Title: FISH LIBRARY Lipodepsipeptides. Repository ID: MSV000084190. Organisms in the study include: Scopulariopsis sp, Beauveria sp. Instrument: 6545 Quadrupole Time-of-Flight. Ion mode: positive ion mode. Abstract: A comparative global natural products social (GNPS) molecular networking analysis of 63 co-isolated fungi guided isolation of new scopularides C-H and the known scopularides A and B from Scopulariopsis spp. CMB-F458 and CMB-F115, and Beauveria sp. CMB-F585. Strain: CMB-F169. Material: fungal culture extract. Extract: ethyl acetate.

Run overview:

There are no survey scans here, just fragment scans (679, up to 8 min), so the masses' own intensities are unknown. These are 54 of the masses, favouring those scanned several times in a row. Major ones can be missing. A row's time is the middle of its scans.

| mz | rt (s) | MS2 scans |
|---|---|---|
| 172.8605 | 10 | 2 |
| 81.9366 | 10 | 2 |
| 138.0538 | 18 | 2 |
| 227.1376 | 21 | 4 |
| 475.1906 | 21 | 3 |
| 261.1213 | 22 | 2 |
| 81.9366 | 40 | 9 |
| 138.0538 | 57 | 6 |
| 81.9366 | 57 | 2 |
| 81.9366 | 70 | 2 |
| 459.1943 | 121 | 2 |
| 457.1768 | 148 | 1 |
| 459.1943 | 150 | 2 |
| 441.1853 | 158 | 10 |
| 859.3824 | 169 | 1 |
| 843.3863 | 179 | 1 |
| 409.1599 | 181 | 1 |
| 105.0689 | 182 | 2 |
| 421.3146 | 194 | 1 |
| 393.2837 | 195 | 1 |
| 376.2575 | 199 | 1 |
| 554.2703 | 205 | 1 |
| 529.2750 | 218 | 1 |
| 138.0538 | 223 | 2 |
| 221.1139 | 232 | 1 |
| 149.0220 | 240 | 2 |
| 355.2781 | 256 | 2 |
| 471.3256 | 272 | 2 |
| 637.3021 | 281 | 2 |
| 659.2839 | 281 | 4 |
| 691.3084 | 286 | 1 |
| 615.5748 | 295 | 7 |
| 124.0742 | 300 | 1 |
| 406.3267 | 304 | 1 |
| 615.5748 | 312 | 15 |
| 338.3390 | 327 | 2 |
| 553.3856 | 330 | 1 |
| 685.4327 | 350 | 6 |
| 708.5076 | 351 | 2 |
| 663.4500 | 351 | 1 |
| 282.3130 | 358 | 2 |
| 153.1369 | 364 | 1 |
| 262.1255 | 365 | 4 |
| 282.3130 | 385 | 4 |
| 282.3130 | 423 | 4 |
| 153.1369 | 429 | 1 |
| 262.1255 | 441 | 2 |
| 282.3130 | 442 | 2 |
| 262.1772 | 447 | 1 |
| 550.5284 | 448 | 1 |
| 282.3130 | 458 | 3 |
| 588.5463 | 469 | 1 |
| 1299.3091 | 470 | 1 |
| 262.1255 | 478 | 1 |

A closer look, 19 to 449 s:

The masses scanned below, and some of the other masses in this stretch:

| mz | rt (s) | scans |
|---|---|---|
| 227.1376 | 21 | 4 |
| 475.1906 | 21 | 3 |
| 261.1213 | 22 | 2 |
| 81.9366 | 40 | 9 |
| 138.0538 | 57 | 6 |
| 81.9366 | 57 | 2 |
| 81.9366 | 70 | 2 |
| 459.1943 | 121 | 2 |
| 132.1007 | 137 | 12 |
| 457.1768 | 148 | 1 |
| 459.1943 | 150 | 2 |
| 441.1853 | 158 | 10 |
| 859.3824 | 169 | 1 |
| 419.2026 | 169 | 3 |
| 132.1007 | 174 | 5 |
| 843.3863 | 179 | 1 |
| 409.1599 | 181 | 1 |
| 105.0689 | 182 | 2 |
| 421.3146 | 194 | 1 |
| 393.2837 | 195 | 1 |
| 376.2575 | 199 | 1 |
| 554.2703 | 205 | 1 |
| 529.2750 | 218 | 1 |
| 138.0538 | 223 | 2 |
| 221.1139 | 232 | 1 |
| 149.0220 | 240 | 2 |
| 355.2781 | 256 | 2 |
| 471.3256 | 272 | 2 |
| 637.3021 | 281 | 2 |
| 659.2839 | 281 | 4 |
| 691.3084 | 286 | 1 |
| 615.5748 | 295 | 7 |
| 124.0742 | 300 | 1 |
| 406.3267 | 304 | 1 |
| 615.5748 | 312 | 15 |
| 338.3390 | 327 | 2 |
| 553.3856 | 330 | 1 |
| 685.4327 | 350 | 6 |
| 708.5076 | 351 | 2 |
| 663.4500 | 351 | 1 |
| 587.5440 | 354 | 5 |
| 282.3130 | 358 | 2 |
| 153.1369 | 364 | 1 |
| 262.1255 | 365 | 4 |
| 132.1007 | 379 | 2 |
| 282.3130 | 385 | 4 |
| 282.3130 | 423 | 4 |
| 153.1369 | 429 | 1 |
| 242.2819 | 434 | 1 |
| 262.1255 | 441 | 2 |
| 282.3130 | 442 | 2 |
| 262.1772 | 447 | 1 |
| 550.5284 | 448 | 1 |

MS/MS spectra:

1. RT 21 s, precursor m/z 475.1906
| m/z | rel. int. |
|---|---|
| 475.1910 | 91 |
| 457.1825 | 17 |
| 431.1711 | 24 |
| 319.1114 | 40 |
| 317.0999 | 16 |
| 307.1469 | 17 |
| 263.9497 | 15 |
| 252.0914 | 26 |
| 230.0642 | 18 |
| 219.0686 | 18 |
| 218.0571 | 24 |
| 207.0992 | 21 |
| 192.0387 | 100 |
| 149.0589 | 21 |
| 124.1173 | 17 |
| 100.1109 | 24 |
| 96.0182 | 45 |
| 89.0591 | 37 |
Precursor loses H2O to 457.1825. By mass alone: 100.1109 C6H14N+, 89.0591 C4H9O2+. Commonly read as 89.0591 (polyethylene glycol unit), though other structures fit. No confident formula. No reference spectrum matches.

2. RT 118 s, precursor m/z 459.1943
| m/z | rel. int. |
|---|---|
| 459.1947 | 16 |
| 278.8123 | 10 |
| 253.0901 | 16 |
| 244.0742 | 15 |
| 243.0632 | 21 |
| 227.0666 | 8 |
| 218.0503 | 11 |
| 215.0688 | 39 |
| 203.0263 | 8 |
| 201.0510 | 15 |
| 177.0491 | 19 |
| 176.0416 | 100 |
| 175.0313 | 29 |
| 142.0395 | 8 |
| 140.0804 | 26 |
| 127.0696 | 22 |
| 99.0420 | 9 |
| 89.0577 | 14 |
The ion is C23H32NaO8+. This scan alone may not settle the call. Much of the strong signal is not assigned to this ion.

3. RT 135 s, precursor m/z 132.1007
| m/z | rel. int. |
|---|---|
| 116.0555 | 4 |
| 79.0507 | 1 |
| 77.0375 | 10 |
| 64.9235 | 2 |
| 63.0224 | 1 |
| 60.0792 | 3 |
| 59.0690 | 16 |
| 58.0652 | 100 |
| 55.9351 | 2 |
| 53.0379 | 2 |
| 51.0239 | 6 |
[M+H]+ of C6H13NO2; a weak lead is Beta-alanine betaine, C[N+](C)(C)CCC(=O)[O-] or something close to it. Confidence 0.51. Likely class: Organonitrogen compounds.
Annotated peaks: 51.0239 = C4H3+; 58.0652 = C3H8N+ (loss of C3H6O2)

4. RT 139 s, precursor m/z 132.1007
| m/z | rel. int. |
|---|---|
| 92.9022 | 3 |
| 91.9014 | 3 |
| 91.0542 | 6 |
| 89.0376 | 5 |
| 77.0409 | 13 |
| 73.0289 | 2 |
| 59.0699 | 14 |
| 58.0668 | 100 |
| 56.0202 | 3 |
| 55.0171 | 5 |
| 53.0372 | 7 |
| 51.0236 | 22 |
C6H14NO2+; most likely C6H13NO2 as [M+H]+. No structure assigned. Confidence 0.87.
Annotated peaks: 51.0236 = C4H3+; 53.0372 = C4H5+; 55.0171 = C3H3O+; 58.0668 = C3H8N+ (loss of C3H6O2)

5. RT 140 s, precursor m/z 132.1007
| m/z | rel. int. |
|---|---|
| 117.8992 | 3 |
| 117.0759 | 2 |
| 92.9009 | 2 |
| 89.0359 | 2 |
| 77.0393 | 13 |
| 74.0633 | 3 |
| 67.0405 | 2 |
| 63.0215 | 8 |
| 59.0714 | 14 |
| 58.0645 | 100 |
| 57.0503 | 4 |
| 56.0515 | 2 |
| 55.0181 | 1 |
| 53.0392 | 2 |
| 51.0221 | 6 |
C6H14NO2+; most likely C6H13NO2 as [M+H]+. No structure assigned. Confidence 0.72.
Structure candidates, most likely first: Alanine betaine, CC(C(=O)[O-])[N+](C)(C)C as [M+H]+, p=0.32; (2-methoxy-2-oxoethyl)-trimethylazanium, COC(=O)C[N+](C)(C)C as [M]+, p=0.07; Beta-alanine betaine, C[N+](C)(C)CCC(=O)[O-] as [M+H]+, p=0.04; (3-hydroxy-2-oxopropyl)-trimethylazanium, C[N+](C)(C)CC(=O)CO as [M]+, p=0.04; not listed, p=0.53
Annotated peaks: 51.0221 = C4H3+; 58.0645 = C3H8N+ (loss of C3H6O2); 63.0215 = C5H3+

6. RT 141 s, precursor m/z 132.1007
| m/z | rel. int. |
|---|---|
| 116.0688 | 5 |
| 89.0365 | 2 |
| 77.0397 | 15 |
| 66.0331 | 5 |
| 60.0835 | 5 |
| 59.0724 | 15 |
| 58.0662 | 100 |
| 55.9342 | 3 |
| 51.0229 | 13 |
C6H14NO2+; most likely C6H13NO2 as [M+H]+. No structure assigned. Confidence 0.73.
Structure candidates, most likely first: Alanine betaine, CC(C(=O)[O-])[N+](C)(C)C as [M+H]+, p=0.33; (2-methoxy-2-oxoethyl)-trimethylazanium, COC(=O)C[N+](C)(C)C as [M]+, p=0.07; Beta-alanine betaine, C[N+](C)(C)CCC(=O)[O-] as [M+H]+, p=0.04; (3-hydroxy-2-oxopropyl)-trimethylazanium, C[N+](C)(C)CC(=O)CO as [M]+, p=0.04; not listed, p=0.52
Annotated peaks: 51.0229 = C4H3+; 58.0662 = C3H8N+ (loss of C3H6O2); 66.0331 = C4H4N+; 116.0688 = C5H10NO2+ (loss of CH4)

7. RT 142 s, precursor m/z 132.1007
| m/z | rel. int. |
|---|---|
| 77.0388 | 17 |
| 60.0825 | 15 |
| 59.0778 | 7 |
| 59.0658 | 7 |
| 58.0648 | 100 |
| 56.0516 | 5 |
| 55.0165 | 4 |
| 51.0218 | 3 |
C6H14NO2+; most likely C6H13NO2 as [M+H]+. No structure assigned. Confidence 0.71.
Structure candidates, most likely first: Alanine betaine, CC(C(=O)[O-])[N+](C)(C)C as [M+H]+, p=0.32; (2-methoxy-2-oxoethyl)-trimethylazanium, COC(=O)C[N+](C)(C)C as [M]+, p=0.07; Beta-alanine betaine, C[N+](C)(C)CCC(=O)[O-] as [M+H]+, p=0.04; (3-hydroxy-2-oxopropyl)-trimethylazanium, C[N+](C)(C)CC(=O)CO as [M]+, p=0.04; not listed, p=0.53
Annotated peaks: 55.0165 = C3H3O+; 58.0648 = C3H8N+ (loss of C3H6O2); 60.0825 = C3H10N+ (loss of C3H4O2)

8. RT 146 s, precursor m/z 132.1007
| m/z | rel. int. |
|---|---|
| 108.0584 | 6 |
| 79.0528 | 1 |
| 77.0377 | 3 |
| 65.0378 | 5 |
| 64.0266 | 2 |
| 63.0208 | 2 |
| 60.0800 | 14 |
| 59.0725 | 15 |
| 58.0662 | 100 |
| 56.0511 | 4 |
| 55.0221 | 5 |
[M+H]+ of C6H13NO2; a weak lead is Beta-alanine betaine, C[N+](C)(C)CCC(=O)[O-] or something close to it. Confidence 0.53. Likely class: Organonitrogen compounds.
Annotated peaks: 56.0511 = C3H6N+ (loss of C3H8O2); 58.0662 = C3H8N+ (loss of C3H6O2); 60.0800 = C3H10N+ (loss of C3H4O2); 65.0378 = C5H5+

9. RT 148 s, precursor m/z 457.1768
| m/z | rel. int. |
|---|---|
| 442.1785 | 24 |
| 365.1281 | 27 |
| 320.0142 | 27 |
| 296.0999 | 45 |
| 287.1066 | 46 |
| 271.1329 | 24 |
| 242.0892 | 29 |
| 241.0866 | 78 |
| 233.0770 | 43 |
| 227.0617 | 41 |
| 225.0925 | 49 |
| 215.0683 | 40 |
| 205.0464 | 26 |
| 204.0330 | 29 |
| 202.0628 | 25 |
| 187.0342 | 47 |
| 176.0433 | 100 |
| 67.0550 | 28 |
By mass alone: 67.0550 C5H7+. No confident formula. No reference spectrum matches.

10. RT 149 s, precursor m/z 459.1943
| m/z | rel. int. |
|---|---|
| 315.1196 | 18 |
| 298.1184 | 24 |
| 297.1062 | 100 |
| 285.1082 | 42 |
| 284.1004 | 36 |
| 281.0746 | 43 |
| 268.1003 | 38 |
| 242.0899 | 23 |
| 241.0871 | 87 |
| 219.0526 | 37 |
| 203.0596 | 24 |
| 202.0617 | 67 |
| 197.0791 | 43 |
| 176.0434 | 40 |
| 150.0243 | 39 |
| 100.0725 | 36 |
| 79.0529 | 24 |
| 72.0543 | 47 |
No confident formula. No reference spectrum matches.

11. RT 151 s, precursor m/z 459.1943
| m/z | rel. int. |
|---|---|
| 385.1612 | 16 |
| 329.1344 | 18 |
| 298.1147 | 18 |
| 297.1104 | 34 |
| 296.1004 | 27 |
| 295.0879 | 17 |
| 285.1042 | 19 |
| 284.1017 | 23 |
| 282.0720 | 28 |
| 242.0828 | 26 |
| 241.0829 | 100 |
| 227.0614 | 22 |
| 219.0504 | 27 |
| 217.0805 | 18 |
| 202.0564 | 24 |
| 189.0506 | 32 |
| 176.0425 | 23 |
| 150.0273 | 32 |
Candidate ion formulas, none certain: C20H31N2O10+ 0.13. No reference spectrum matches.

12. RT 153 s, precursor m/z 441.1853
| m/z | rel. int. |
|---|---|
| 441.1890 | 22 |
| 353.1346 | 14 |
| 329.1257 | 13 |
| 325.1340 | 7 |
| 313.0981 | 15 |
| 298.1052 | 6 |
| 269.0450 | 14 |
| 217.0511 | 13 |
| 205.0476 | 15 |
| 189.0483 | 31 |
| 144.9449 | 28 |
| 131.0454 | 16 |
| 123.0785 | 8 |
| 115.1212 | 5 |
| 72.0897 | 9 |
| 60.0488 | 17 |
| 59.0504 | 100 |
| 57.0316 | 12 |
By mass alone: 115.1212 C6H15N2+, 59.0504 C3H7O+, 57.0316 C3H5O+. No confident formula. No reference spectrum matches.

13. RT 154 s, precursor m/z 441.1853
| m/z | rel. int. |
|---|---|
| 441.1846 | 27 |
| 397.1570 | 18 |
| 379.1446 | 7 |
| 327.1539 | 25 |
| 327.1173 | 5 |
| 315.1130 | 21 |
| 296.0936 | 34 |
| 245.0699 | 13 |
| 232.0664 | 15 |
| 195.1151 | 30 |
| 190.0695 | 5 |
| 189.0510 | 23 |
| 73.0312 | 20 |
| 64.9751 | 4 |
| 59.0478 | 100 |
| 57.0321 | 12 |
By mass alone: 59.0478 C3H7O+, 57.0321 C3H5O+. No confident formula. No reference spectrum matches.

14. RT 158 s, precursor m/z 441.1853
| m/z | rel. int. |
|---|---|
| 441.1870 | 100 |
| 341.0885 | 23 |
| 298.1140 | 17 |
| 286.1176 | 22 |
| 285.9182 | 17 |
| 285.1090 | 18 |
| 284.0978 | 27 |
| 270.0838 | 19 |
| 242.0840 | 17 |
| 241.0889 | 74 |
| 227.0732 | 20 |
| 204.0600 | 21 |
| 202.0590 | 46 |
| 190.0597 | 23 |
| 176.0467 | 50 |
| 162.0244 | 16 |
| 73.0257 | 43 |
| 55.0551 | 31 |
By mass alone: 55.0551 C4H7+. No confident formula. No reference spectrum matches.

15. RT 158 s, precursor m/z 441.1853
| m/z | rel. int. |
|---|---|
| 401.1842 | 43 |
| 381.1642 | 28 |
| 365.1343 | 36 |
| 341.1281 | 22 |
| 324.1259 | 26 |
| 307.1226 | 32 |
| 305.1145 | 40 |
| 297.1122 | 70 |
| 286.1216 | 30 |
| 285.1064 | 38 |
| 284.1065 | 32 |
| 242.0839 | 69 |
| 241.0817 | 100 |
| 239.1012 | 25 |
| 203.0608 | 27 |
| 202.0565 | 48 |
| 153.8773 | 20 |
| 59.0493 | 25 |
Precursor loses C2H4O2 to 381.1642. By mass alone: 59.0493 C3H7O+. No confident formula. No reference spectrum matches.

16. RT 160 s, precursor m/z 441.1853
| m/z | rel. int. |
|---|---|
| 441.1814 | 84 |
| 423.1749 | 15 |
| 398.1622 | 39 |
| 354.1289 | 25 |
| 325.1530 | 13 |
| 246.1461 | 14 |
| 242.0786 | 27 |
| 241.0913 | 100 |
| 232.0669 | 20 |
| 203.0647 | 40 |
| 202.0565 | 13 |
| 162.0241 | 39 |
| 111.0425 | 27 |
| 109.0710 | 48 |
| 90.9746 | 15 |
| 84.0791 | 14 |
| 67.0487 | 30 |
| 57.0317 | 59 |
Precursor loses H2O to 423.1749. By mass alone: 84.0791 C5H10N+, 57.0317 C3H5O+. No confident formula. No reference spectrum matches.

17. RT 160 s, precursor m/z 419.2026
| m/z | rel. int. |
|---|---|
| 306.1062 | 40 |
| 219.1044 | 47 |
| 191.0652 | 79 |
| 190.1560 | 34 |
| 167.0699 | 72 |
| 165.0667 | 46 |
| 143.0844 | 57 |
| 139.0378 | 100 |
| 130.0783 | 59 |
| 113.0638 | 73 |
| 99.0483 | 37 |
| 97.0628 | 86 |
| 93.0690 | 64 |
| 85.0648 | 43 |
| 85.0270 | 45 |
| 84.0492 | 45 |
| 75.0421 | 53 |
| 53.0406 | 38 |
By mass alone: 75.0421 C3H7O2+. No confident formula. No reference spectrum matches.

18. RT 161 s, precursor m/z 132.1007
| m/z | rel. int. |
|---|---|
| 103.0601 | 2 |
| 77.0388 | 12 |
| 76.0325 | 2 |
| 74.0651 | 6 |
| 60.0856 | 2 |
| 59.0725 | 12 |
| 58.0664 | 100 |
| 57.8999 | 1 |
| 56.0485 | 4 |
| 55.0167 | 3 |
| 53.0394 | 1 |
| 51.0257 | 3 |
C6H14NO2+; most likely C6H13NO2 as [M+H]+. No structure assigned. Confidence 0.73.
Structure candidates, most likely first: Alanine betaine, CC(C(=O)[O-])[N+](C)(C)C as [M+H]+, p=0.33; (2-methoxy-2-oxoethyl)-trimethylazanium, COC(=O)C[N+](C)(C)C as [M]+, p=0.07; Beta-alanine betaine, C[N+](C)(C)CCC(=O)[O-] as [M+H]+, p=0.04; (3-hydroxy-2-oxopropyl)-trimethylazanium, C[N+](C)(C)CC(=O)CO as [M]+, p=0.04; not listed, p=0.52
Annotated peaks: 58.0664 = C3H8N+ (loss of C3H6O2)

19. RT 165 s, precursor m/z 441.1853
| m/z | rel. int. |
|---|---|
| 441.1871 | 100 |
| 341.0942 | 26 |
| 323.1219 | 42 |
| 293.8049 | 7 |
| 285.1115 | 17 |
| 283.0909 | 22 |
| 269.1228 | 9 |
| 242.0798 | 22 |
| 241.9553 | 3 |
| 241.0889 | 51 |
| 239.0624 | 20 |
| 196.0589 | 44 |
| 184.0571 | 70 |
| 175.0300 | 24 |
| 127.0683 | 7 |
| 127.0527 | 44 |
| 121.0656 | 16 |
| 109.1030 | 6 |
No confident formula. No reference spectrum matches.

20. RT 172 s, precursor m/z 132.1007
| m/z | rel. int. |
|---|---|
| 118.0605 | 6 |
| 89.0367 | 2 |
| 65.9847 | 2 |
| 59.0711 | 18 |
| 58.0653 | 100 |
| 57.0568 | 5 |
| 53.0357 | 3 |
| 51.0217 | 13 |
C6H14NO2+; most likely C6H13NO2 as [M+H]+. No structure assigned. Confidence 0.72.
Structure candidates, most likely first: Alanine betaine, CC(C(=O)[O-])[N+](C)(C)C as [M+H]+, p=0.32; (2-methoxy-2-oxoethyl)-trimethylazanium, COC(=O)C[N+](C)(C)C as [M]+, p=0.07; Beta-alanine betaine, C[N+](C)(C)CCC(=O)[O-] as [M+H]+, p=0.04; (3-hydroxy-2-oxopropyl)-trimethylazanium, C[N+](C)(C)CC(=O)CO as [M]+, p=0.04; not listed, p=0.53
Annotated peaks: 51.0217 = C4H3+; 58.0653 = C3H8N+ (loss of C3H6O2)

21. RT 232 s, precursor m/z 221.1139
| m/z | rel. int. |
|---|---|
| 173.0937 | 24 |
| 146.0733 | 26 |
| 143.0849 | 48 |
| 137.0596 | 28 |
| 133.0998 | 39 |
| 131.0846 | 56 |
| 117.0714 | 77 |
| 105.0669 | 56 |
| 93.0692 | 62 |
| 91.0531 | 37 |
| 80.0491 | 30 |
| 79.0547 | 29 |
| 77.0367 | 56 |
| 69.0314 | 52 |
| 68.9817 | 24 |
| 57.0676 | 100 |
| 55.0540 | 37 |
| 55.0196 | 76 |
Best ion formula, uncertain: C13H17O3+. This scan alone may not settle the call. Confidence 0.89.
Annotated peaks: 55.0196 = C3H3O+; 55.0540 = C4H7+; 69.0314 = C4H5O+; 77.0367 = C6H5+; 79.0547 = C6H7+; 91.0531 = C7H7+; 93.0692 = C7H9+; 131.0846 = C10H11+ (loss of C3H6O3); 133.0998 = C10H13+ (loss of C3H4O3); 137.0596 = C8H9O2+ (loss of C5H8O); 143.0849 = C11H11+ (loss of C2H6O3); 173.0937 = C12H13O+ (loss of CH4O2)

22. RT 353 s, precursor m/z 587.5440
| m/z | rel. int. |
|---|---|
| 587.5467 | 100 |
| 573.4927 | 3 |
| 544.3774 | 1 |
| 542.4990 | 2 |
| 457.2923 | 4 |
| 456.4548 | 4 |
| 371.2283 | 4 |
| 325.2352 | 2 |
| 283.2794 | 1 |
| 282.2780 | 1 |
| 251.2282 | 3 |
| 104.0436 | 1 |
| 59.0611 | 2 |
The ion is C36H72N2NaO2+. Another ion of the same compound would help confirm this.

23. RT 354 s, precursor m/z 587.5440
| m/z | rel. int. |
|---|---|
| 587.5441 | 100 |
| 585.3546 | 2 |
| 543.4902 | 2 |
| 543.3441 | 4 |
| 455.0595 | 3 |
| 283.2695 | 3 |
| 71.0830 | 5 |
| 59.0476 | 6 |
Best ion formula, uncertain: C36H72N2NaO2+. Another ion of the same compound would help confirm this.

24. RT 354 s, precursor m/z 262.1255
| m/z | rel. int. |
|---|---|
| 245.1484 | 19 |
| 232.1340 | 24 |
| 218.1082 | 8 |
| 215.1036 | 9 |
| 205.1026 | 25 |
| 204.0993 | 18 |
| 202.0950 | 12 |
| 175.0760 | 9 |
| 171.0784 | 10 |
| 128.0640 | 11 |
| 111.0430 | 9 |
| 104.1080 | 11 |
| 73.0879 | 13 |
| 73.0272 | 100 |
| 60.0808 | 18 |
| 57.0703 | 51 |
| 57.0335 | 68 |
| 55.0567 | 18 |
By mass alone: 104.1080 C5H14NO+, 73.0272 C3H5O2+, 60.0808 C3H10N+, 57.0703 C4H9+, 57.0335 C3H5O+. No confident formula. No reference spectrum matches.

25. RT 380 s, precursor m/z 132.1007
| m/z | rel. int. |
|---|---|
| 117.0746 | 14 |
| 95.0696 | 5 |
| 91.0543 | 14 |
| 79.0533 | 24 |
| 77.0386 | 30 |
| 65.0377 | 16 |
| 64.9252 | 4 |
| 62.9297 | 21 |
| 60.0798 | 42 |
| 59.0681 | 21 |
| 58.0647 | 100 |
The ion is C6H14NO2+. This scan alone may not settle the call. Confidence 0.98.
Structure candidates, most likely first: Alanine betaine, CC(C(=O)[O-])[N+](C)(C)C as [M+H]+, p=0.30; (2-methoxy-2-oxoethyl)-trimethylazanium, COC(=O)C[N+](C)(C)C as [M]+, p=0.06; Beta-alanine betaine, C[N+](C)(C)CCC(=O)[O-] as [M+H]+, p=0.04; (3-hydroxy-2-oxopropyl)-trimethylazanium, C[N+](C)(C)CC(=O)CO as [M]+, p=0.03; not listed, p=0.57
Annotated peaks: 58.0647 = C3H8N+ (loss of C3H6O2); 60.0798 = C3H10N+ (loss of C3H4O2); 65.0377 = C5H5+; 79.0533 = C6H7+ (loss of 2 H2O + NH3)

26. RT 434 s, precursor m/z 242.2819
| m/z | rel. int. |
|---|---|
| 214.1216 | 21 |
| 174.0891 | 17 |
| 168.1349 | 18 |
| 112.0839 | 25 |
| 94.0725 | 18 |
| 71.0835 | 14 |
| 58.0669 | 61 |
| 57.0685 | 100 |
The ion is C16H36N+. This scan alone may not settle the call. Much of the strong signal is not assigned to this ion.

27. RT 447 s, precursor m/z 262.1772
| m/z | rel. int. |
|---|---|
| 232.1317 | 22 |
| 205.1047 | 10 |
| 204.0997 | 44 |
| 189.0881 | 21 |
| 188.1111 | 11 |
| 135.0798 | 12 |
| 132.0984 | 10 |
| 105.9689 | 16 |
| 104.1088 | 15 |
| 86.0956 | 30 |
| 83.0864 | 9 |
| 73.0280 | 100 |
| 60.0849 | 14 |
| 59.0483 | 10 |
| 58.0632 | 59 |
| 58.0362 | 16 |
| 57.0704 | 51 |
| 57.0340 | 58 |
By mass alone: 86.0956 C5H12N+, 83.0864 C6H11+, 73.0280 C3H5O2+, 59.0483 C3H7O+, 58.0632 C3H8N+, 57.0704 C4H9+, 57.0340 C3H5O+. Commonly read as 86.0956 (leucine or isoleucine immonium), though other structures fit. Candidate ion formulas, none certain: C16H24NO2+ 0.40. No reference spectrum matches.

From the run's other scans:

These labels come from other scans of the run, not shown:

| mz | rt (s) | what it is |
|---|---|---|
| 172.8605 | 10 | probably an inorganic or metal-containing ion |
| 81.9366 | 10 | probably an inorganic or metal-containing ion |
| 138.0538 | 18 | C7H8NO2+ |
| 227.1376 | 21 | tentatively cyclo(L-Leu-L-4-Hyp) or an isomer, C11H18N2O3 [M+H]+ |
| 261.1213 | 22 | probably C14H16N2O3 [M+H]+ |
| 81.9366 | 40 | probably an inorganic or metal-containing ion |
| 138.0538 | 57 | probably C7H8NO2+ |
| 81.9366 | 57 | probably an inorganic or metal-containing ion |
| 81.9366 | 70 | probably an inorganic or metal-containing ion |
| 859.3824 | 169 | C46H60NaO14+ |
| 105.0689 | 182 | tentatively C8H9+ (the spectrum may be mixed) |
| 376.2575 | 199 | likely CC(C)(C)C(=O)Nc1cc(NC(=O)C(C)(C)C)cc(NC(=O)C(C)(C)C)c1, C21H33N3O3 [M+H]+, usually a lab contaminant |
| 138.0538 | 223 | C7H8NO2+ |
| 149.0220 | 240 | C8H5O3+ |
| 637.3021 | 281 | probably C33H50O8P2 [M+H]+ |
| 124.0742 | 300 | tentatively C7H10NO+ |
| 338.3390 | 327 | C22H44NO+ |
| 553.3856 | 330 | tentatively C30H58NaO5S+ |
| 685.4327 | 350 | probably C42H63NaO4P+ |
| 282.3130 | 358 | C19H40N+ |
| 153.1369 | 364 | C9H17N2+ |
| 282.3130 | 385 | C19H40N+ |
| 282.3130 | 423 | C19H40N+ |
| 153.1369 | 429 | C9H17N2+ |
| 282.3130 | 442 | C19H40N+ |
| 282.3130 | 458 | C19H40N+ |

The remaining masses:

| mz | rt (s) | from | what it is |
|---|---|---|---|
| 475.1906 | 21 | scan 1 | unassigned |
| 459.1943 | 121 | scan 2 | probably C23H32NaO8+ (the spectrum may be mixed) |
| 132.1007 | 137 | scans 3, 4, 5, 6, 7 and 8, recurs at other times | tentatively Beta-alanine betaine or an isomer, C6H13NO2 [M+H]+ (perhaps background, or a peak's tail) |
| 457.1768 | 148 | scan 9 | unassigned |
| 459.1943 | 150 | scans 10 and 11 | unassigned |
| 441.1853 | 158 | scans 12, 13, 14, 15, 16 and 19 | unassigned |
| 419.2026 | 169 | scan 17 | unassigned |
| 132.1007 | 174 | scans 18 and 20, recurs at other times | probably C6H13NO2 [M+H]+ (perhaps background, or a peak's tail) |
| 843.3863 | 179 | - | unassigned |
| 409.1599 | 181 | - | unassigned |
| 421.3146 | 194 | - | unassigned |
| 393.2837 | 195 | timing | probably [M+NH4]+ of the molecule that gives 376.2575 (C21H33N3O3), usually a lab contaminant |
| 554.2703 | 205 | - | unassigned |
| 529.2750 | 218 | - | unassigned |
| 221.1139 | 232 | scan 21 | tentatively C13H17O3+ |
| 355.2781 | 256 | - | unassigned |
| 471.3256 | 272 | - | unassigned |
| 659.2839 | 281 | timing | probably [M+Na]+ of the molecule that gives 637.3021 (C33H50O8P2) |
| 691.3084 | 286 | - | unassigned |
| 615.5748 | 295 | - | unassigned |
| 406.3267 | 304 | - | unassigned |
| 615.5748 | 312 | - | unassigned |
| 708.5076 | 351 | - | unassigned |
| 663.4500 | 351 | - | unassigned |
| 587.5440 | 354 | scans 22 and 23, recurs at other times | probably C36H72N2NaO2+ (perhaps background, or a peak's tail) |
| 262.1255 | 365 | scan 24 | unassigned |
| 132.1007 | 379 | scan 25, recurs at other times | probably C6H14NO2+ (perhaps background, or a peak's tail) |
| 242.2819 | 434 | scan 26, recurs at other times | probably C16H36N+ (the spectrum may be mixed) (perhaps background, or a peak's tail) |
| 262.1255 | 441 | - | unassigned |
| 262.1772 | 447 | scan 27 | unassigned |
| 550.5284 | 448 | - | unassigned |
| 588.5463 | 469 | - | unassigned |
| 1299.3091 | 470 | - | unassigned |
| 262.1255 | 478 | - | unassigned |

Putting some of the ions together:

- At 199 s, 2 masses probably come from one molecule, likely CC(C)(C)C(=O)Nc1cc(NC(=O)C(C)(C)C)cc(NC(=O)C(C)(C)C)c1 (C21H33N3O3), usually a lab contaminant: 376.2575 [M+H]+ and 393.2837 [M+NH4]+.
- At 281 s, 2 masses probably come from one molecule, C33H50O8P2: 637.3021 [M+H]+ and 659.2839 [M+Na]+.